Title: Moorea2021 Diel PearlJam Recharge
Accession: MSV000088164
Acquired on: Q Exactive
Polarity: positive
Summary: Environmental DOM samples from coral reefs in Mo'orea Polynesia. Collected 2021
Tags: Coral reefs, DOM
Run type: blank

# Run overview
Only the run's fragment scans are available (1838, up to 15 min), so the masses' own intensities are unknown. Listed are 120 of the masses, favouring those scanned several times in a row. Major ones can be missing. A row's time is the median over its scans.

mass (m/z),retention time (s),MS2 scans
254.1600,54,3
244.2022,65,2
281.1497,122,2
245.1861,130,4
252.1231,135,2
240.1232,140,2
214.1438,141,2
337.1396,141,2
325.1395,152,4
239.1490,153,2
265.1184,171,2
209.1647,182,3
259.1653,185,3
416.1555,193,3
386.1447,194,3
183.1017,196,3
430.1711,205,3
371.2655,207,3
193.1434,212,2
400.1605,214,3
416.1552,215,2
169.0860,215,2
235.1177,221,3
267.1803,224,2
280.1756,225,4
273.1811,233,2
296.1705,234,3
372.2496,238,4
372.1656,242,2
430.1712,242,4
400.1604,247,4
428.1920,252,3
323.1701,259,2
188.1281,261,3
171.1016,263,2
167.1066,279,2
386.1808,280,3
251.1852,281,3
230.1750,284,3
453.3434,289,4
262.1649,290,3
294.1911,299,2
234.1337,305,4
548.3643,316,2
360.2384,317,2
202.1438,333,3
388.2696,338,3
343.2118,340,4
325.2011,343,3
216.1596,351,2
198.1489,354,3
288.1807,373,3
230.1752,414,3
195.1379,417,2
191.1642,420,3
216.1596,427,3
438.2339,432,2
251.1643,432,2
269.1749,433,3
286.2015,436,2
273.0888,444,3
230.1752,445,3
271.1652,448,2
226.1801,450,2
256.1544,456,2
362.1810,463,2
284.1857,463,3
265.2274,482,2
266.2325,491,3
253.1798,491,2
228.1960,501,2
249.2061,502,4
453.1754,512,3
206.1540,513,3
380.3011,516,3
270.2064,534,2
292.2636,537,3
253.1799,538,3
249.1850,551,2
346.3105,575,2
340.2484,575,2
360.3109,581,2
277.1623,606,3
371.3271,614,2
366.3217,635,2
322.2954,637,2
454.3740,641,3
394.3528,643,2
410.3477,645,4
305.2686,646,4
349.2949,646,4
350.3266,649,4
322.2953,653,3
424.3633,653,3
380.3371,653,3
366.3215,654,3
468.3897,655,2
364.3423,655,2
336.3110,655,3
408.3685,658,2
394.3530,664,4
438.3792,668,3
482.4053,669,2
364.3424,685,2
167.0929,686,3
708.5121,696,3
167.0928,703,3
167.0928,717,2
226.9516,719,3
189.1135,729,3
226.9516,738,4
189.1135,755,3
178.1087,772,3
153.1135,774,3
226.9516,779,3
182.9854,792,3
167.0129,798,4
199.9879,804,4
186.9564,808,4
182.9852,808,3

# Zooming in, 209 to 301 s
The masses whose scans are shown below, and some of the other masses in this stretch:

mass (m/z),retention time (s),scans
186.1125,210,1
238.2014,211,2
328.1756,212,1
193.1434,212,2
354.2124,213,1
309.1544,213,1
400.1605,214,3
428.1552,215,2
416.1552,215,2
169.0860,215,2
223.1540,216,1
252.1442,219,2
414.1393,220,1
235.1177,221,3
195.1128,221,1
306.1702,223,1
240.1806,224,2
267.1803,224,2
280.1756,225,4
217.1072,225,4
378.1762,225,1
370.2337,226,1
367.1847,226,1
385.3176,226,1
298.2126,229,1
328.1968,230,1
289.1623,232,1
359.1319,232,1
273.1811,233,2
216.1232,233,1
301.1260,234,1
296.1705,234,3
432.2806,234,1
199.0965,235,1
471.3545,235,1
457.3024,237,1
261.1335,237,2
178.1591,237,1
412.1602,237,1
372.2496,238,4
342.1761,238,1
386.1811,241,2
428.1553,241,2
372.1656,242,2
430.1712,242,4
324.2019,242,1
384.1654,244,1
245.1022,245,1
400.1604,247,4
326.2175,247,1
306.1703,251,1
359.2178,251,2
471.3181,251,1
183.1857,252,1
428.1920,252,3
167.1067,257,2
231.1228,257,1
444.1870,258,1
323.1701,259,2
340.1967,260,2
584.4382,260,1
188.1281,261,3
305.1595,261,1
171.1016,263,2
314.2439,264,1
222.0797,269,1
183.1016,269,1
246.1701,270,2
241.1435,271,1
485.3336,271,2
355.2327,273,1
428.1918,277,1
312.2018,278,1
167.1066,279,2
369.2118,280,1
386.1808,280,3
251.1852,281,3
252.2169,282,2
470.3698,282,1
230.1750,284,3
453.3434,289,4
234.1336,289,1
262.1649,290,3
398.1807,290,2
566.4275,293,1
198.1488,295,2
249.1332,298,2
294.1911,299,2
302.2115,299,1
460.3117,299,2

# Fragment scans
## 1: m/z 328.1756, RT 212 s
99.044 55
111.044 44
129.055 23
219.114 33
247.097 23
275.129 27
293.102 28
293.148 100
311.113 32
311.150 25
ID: Ion C16H26NO6+, likely [M+NH4]+ of C16H22O6; structure open.

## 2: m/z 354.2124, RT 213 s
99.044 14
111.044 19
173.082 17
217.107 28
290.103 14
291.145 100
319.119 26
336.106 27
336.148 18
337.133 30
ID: Ion C15H32NO8+, likely [M+NH4]+ of C15H28O8; structure open.

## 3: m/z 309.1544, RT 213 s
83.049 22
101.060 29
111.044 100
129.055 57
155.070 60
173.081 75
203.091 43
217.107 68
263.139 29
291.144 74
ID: [M+H]+ of C13H24O8; a weak lead is O=C(CCCCC(=O)OCC(O)CO)OCCOCCO or something close to it.
Fragment ions:
  83.049 C5H7O+
  101.060 C5H9O2+
  111.044 C6H7O2+
  129.055 C6H9O3+
  155.070 C8H11O3+
  173.081 C8H13O4+
  203.091 C9H15O5+
  217.107 C10H17O5+ loss of C3H8O3
  291.144 C13H23O7+ loss of H2O
Chance of each structure for C13H24O8 [M+H]+:
  0.27 O=C(CCCCC(=O)OCC(O)CO)OCCOCCO
  0.73 something else

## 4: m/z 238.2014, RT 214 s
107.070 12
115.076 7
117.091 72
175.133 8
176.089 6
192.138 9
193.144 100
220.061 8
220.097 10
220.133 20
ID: Tentative composition C11H28NO4+.
Fragment ions:
  107.070 C4H11O3+
  115.076 C6H11O2+
  117.091 C6H13O2+
  175.133 C9H19O3+
  193.144 C9H21O4+ loss of C2H7N

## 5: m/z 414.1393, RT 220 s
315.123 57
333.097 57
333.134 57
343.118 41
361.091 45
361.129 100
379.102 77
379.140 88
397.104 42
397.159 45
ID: Ion C18H24NO10+, likely [M+NH4]+ of C18H20O10; structure open.
Fragment ions:
  333.097 C17H17O7+
  379.102 C18H19O9+ loss of H2O + NH3

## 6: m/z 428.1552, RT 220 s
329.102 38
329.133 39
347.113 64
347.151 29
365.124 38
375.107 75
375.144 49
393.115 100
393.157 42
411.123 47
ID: Ion C19H26NO10+, likely [M+NH4]+ of C19H22O10; structure open.
Fragment ions:
  329.102 C18H17O6+
  347.113 C18H19O7+
  365.124 C18H21O8+ loss of CH5NO2
  375.107 C19H19O8+ loss of 2 H2O + NH3

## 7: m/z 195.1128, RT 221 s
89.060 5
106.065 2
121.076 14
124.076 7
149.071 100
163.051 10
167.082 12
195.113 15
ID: Ion C10H15N2O2+, likely [M+H]+ of C10H14N2O2; structure open. Likely class: Benzene and substituted derivatives.
Fragment ions:
  121.076 C7H9N2+ loss of C3H6O2
  124.076 C7H10NO+ loss of C3H5NO
  149.071 C8H9N2O+ loss of C2H6O
  167.082 C8H11N2O2+ loss of C2H4
  195.113 C10H15N2O2+ precursor

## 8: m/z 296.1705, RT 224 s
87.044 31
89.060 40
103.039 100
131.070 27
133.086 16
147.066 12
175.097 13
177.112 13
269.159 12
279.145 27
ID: Tentatively 1,4,7,10,13,16-hexaoxacyclooctadecan-2-one, O=C1COCCOCCOCCOCCOCCO1 (C12H22O7, [M+NH4]+).
Fragment ions:
  87.044 C4H7O2+
  89.060 C4H9O2+
  103.039 C4H7O3+
  131.070 C6H11O3+
  133.086 C6H13O3+
  147.066 C6H11O4+
  175.097 C8H15O4+
  177.112 C8H17O4+
  269.159 C11H25O7+ loss of HCN
  279.145 C12H23O7+ loss of NH3
Chance of each structure for C12H22O7 [M+NH4]+:
  0.65 1,4,7,10,13,16-hexaoxacyclooctadecan-2-one, O=C1COCCOCCOCCOCCOCCO1
  0.35 something else

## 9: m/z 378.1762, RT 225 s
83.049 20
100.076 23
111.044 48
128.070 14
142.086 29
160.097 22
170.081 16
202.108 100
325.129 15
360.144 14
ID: Tentative composition C16H28NO9+.
Fragment ions:
  83.049 C5H7O+
  100.076 C5H10NO+
  111.044 C6H7O2+
  128.070 C6H10NO2+
  142.086 C7H12NO2+
  160.097 C7H14NO3+
  170.081 C8H12NO3+
  202.108 C9H16NO4+
  325.129 C16H21O7+ loss of 2 H2O + NH3

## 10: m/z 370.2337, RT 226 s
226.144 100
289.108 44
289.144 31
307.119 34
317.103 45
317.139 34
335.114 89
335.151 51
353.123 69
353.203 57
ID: The ion is C18H32N3O5+. This ion alone may not settle the call. Much of the strong signal is not assigned to this ion.

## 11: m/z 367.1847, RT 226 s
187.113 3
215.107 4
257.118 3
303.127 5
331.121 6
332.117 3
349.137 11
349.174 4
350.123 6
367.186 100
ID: Ion C16H28N2NaO6+, likely [M+Na]+ of C16H28N2O6; structure open. Likely class: Carboxylic acids and derivatives. This ion alone may not settle the call.
Fragment ions:
  187.113 C13H15O+
  215.107 C14H15O2+
  349.174 C16H26N2NaO5+ loss of H2O
  367.186 C16H28N2NaO6+ precursor

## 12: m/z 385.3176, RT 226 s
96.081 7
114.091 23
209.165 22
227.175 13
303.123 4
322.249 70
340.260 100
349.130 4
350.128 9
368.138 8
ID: Losses from the precursor: C2H7N to 340.260. Fragments with one fitting formula: 114.091 C6H12NO+, 96.081 C6H10N+. Ranked ion formulas (unconfirmed): C20H41N4O3+, score 0.36. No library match.

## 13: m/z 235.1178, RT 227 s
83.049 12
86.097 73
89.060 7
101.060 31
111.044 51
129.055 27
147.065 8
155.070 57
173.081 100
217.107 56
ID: Losses from the precursor: H2O to 217.107. Fragments with one fitting formula: 173.081 C8H13O4+, 147.065 C6H11O4+, 129.055 C6H9O3+, 101.060 C5H9O2+, 89.060 C4H9O2+, 86.097 C5H12N+, 83.049 C5H7O+. No formula scored well. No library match.

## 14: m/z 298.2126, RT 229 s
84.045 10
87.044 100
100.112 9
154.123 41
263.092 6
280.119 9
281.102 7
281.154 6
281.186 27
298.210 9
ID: Tentative composition C15H28N3O3+.
Fragment ions:
  84.045 C4H6NO+
  87.044 C4H7O2+
  100.112 C6H14N+
  154.123 C9H16NO+
  281.186 C15H25N2O3+ loss of NH3
  298.210 C15H28N3O3+ precursor

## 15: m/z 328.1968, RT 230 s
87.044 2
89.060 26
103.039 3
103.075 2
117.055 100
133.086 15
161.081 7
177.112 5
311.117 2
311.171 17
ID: [M+NH4]+ of C13H26O8, probably COC(=O)COCCOCCOCCOCCOCCO. Likely class: Carboxylic acids and derivatives.
Fragment ions:
  89.060 C4H9O2+ from *CCOCCO
  117.055 C5H9O3+
  133.086 C6H13O3+ from *CCOCCOCCO
  161.081 C7H13O4+
  177.112 C8H17O4+ from *CCOCCOCCOCCO
  311.171 C13H27O8+ loss of NH3
Chance of each structure for C13H26O8 [M+NH4]+:
  0.73 COC(=O)COCCOCCOCCOCCOCCO
  0.27 something else

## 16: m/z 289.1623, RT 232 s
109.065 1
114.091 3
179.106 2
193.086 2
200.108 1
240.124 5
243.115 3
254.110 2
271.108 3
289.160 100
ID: Fragments with one fitting formula: 114.091 C6H12NO+, 109.065 C7H9O+. No formula scored well. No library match.

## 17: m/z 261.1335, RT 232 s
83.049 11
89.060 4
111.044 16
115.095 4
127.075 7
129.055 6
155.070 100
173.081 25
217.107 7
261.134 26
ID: Probably not a sample metabolite as such: magnesium adduct ion, MgC12H19N3O2+.

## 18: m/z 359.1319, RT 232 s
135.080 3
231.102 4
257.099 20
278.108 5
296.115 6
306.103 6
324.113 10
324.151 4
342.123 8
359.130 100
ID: Fragments with one fitting formula: 135.080 C9H11O+. No formula scored well. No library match.

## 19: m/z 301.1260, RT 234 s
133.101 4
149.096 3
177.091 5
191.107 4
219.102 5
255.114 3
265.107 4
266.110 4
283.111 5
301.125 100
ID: Comes out with scan 8, and together they fit one molecule, C12H22O7, as [M+NH4]+ there and [M+Na]+ here. So this ion is probably C12H22NaO7+.
Fragment ions:
  133.101 C10H13+
  149.096 C10H13O+
  177.091 C11H13O2+
  301.125 C12H22NaO7+ precursor

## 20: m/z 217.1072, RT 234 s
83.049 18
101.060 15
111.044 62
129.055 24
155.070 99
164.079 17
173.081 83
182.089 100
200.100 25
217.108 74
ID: Ion C10H17O5+, likely [M+H]+ of C10H16O5; structure open. A better scan would help confirm this.
Fragment ions:
  83.049 C5H7O+
  101.060 C5H9O2+
  111.044 C6H7O2+
  129.055 C6H9O3+ loss of C4H8O2
  155.070 C8H11O3+ loss of C2H6O2
  173.081 C8H13O4+ loss of C2H4O
  217.108 C10H17O5+ precursor
Chance of each structure:
  0.11 Lactone G (AA-DEG), O=C1CCCCC(=O)OCCOCCO1 as [M+H]+
  0.03 bis(2-hydroxyethyl) hexanedioate, O=C(CCCCC(=O)OCCO)OCCO as [M+H-H2O]+
  0.86 something else

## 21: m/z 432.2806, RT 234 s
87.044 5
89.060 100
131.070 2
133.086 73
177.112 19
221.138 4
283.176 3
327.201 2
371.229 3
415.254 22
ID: [M+NH4]+ of C18H38O10, probably Nonaethylene glycol, OCCOCCOCCOCCOCCOCCOCCOCCOCCO.
Fragment ions:
  87.044 C4H7O2+
  89.060 C4H9O2+ from *CCOCCO
  133.086 C6H13O3+ from *CCOCCOCCO
  177.112 C8H17O4+ from *CCOCCOCCOCCO
  415.254 C18H39O10+ loss of NH3
Chance of each structure for C18H38O10 [M+NH4]+:
  0.88 Nonaethylene glycol, OCCOCCOCCOCCOCCOCCOCCOCCOCCO
  0.12 something else

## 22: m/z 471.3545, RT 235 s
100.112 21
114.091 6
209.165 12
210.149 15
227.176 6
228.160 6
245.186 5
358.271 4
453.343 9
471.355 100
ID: Ion C24H47N4O5+, likely [M+H]+ of C24H46N4O5; structure open. Likely class: Fatty Acyls.
Fragment ions:
  100.112 C6H14N+
  114.091 C6H12NO+
  209.165 C12H21N2O+
  210.149 C12H20NO2+
  227.176 C12H23N2O2+
  228.160 C12H22NO3+
  245.186 C12H25N2O3+
  358.271 C18H36N3O4+
  453.343 C24H45N4O4+ loss of H2O
  471.355 C24H47N4O5+ precursor

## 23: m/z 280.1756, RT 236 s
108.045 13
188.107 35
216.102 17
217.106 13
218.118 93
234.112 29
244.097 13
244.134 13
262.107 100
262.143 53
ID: The ion is C12H26NO6+. A better scan would help confirm this.

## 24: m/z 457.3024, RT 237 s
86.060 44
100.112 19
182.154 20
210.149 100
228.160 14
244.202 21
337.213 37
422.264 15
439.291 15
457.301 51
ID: Ion C22H41N4O6+, likely [M+H]+ of C22H40N4O6; structure open. Likely class: Carboxylic acids and derivatives.
Fragment ions:
  86.060 C4H8NO+
  100.112 C6H14N+
  182.154 C11H20NO+
  210.149 C12H20NO2+
  228.160 C12H22NO3+
  244.202 C12H26N3O2+
  337.213 C18H29N2O4+
  422.264 C22H36N3O5+ loss of H2O + NH3
  439.291 C22H39N4O5+ loss of H2O
  457.301 C22H41N4O6+ precursor
Chance of each structure for C22H40N4O6 [M+H]+:
  0.16 NC(=O)CCCCC(=O)NCCCCCCNC(=O)CCCCC(=O)NCCCC(=O)O (in silico)
  0.84 something else

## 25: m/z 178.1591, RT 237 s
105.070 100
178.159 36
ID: The ion is C12H20N+.
Fragment ions:
  105.070 C8H9+ loss of C4H11N
  178.159 C12H20N+ precursor

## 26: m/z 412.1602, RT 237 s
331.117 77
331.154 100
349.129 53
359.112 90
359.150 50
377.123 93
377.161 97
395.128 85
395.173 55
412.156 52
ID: Losses from the precursor: H2O + NH3 to 377.123. No formula scored well. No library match.

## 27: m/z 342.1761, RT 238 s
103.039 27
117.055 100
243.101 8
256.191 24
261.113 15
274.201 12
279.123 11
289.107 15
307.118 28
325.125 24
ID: [M+NH4]+ of C13H24O9; a weak lead is COC(=O)COCCOCCOCCOCCOCC(=O)O or something close to it.

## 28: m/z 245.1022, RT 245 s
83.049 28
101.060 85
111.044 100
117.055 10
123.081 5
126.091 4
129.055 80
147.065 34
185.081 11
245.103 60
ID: Ion C11H17O6+, likely [M+H]+ of C11H16O6; structure open.
Fragment ions:
  83.049 C5H7O+
  101.060 C5H9O2+
  111.044 C6H7O2+
  117.055 C5H9O3+
  123.081 C8H11O+
  129.055 C6H9O3+
  147.065 C6H11O4+ loss of C5H6O2
  185.081 C9H13O4+ loss of C2H4O2
  245.103 C11H17O6+ precursor

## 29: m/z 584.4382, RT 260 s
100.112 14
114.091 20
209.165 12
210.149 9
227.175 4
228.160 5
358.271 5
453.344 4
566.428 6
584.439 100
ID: Ion C30H58N5O6+, likely [M+H]+ of C30H57N5O6; structure open.
Fragment ions:
  100.112 C6H14N+
  114.091 C6H12NO+
  209.165 C12H21N2O+
  210.149 C12H20NO2+
  227.175 C12H23N2O2+
  228.160 C12H22NO3+
  358.271 C18H36N3O4+
  453.344 C24H45N4O4+
  566.428 C30H56N5O5+ loss of H2O
  584.439 C30H58N5O6+ precursor

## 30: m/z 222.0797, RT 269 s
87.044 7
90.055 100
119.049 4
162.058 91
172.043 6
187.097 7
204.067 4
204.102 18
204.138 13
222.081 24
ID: Ion C8H16NO4S+, likely [M+H]+ of C8H15NO4S; structure open. Likely class: Carboxylic acids and derivatives.
Fragment ions:
  87.044 C4H7O2+
  90.055 C3H8NO2+
  119.049 C8H7O+
  162.058 C6H12NO2S+ loss of C2H4O2
  172.043 C7H10NO2S+
  222.081 C8H16NO4S+ precursor

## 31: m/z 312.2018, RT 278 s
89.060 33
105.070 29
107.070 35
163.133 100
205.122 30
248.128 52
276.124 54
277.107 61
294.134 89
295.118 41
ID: The ion is C13H30NO7+. A better scan would help confirm this. Much of the strong signal is not assigned to this ion.

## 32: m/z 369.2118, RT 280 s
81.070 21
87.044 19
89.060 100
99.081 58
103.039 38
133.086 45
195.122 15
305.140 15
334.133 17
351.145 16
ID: Ion C16H33O9+, likely [M+H]+ of C16H32O9; structure open.
Fragment ions:
  81.070 C6H9+
  87.044 C4H7O2+
  89.060 C4H9O2+
  99.081 C6H11O+
  103.039 C4H7O3+
  133.086 C6H13O3+
  195.122 C8H19O5+

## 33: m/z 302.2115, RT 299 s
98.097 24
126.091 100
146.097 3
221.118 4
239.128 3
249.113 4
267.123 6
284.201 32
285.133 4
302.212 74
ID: The ion is C19H28NO2+.
Fragment ions:
  98.097 C6H12N+
  126.091 C7H12NO+
  284.201 C19H26NO+ loss of H2O
  302.212 C19H28NO2+ precursor

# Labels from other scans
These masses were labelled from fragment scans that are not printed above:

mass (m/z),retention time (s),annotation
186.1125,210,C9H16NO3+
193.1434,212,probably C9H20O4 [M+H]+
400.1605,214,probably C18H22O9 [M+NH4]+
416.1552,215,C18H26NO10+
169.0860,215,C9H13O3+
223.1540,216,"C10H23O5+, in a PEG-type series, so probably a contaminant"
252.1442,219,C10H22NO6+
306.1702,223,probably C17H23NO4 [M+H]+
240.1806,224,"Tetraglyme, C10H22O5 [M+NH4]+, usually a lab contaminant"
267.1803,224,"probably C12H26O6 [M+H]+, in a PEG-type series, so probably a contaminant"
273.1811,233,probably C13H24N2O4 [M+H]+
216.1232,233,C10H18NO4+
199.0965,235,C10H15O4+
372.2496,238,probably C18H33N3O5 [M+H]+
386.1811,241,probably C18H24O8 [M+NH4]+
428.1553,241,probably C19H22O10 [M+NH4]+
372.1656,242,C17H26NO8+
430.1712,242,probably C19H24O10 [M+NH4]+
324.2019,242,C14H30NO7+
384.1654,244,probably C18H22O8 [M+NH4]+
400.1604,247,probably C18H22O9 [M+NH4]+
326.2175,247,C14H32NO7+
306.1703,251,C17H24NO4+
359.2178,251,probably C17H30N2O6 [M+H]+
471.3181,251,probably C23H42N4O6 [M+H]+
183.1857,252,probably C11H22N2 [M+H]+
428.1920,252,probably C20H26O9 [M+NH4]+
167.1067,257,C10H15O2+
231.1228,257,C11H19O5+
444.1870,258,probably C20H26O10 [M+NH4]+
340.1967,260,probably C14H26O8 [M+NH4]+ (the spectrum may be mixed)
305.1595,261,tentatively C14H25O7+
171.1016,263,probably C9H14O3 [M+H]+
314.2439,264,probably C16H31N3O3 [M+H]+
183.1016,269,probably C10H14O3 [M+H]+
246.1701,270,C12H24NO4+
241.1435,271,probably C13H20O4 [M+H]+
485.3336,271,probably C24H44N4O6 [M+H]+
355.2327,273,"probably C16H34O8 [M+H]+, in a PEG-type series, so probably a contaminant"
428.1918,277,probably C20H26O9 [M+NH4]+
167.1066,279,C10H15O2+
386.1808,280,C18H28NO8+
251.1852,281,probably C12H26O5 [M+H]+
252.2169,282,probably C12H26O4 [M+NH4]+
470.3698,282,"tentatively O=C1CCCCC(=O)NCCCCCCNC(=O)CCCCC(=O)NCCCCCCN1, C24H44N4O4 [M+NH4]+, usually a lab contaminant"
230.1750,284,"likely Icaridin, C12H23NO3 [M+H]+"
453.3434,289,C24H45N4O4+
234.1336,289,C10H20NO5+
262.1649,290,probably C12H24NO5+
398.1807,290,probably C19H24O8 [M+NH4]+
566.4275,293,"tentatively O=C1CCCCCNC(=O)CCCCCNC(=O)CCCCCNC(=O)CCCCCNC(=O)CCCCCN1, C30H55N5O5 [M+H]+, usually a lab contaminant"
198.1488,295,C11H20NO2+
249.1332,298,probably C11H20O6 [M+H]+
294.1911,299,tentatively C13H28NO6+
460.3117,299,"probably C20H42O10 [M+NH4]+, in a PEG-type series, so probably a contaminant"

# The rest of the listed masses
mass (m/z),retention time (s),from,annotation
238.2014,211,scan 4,tentatively C11H28NO4+
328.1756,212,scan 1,probably C16H22O6 [M+NH4]+
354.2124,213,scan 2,probably C15H28O8 [M+NH4]+
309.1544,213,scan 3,"tentatively O=C(CCCCC(=O)OCC(O)CO)OCCOCCO or an isomer, C13H24O8 [M+H]+, usually a lab contaminant"
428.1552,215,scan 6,probably C19H22O10 [M+NH4]+
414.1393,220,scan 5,probably C18H20O10 [M+NH4]+
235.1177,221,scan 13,unknown
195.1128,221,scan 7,probably C10H14N2O2 [M+H]+
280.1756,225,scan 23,probably C12H26NO6+
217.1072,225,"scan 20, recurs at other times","probably C10H16O5 [M+H]+ (perhaps background, or a peak's tail)"
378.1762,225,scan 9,tentatively C16H28NO9+
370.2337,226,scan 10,probably C18H32N3O5+ (the spectrum may be mixed)
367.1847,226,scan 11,probably C16H28N2O6 [M+Na]+
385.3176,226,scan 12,unknown
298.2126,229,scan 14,tentatively C15H28N3O3+
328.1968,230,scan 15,"likely COC(=O)COCCOCCOCCOCCOCCO, C13H26O8 [M+NH4]+, usually a lab contaminant"
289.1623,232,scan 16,unknown
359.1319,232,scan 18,unknown
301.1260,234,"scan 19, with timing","probably [M+Na]+ of the molecule that gives 296.1705 (tentatively 1,4,7,10,13,16-hexaoxacyclooctadecan-2-one), usually a lab contaminant"
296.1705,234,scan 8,"tentatively 1,4,7,10,13,16-hexaoxacyclooctadecan-2-one, C12H22O7 [M+NH4]+, usually a lab contaminant"
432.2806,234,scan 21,"likely Nonaethylene glycol, C18H38O10 [M+NH4]+, usually a lab contaminant"
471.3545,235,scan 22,probably C24H46N4O5 [M+H]+
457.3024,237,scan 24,probably C22H40N4O6 [M+H]+
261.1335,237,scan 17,probably a magnesium adduct ion
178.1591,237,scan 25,C12H20N+
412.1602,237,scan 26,unknown
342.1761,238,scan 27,"tentatively COC(=O)COCCOCCOCCOCCOCC(=O)O or an isomer, C13H24O9 [M+NH4]+, usually a lab contaminant"
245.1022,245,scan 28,probably C11H16O6 [M+H]+
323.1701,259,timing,probably [M+H]+ of the molecule that gives 340.1967 (C14H26O8)
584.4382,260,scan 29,probably C30H57N5O6 [M+H]+
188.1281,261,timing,probably [M+NH4]+ of the molecule that gives 171.1016 (C9H14O3)
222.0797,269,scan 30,probably C8H15NO4S [M+H]+
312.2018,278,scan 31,probably C13H30NO7+ (the spectrum may be mixed)
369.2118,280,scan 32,probably C16H32O9 [M+H]+
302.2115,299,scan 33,C19H28NO2+

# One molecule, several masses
- At 234 s, 2 masses probably come from one molecule, tentatively 1,4,7,10,13,16-hexaoxacyclooctadecan-2-one (C12H22O7), usually a lab contaminant: 296.1705 [M+NH4]+ and 301.1260 [M+Na]+.
- At 260 s, 2 masses probably come from one molecule, C14H26O8: 340.1967 [M+NH4]+ and 323.1701 [M+H]+.
- At 263 s, 2 masses probably come from one molecule, C9H14O3: 171.1016 [M+H]+ and 188.1281 [M+NH4]+.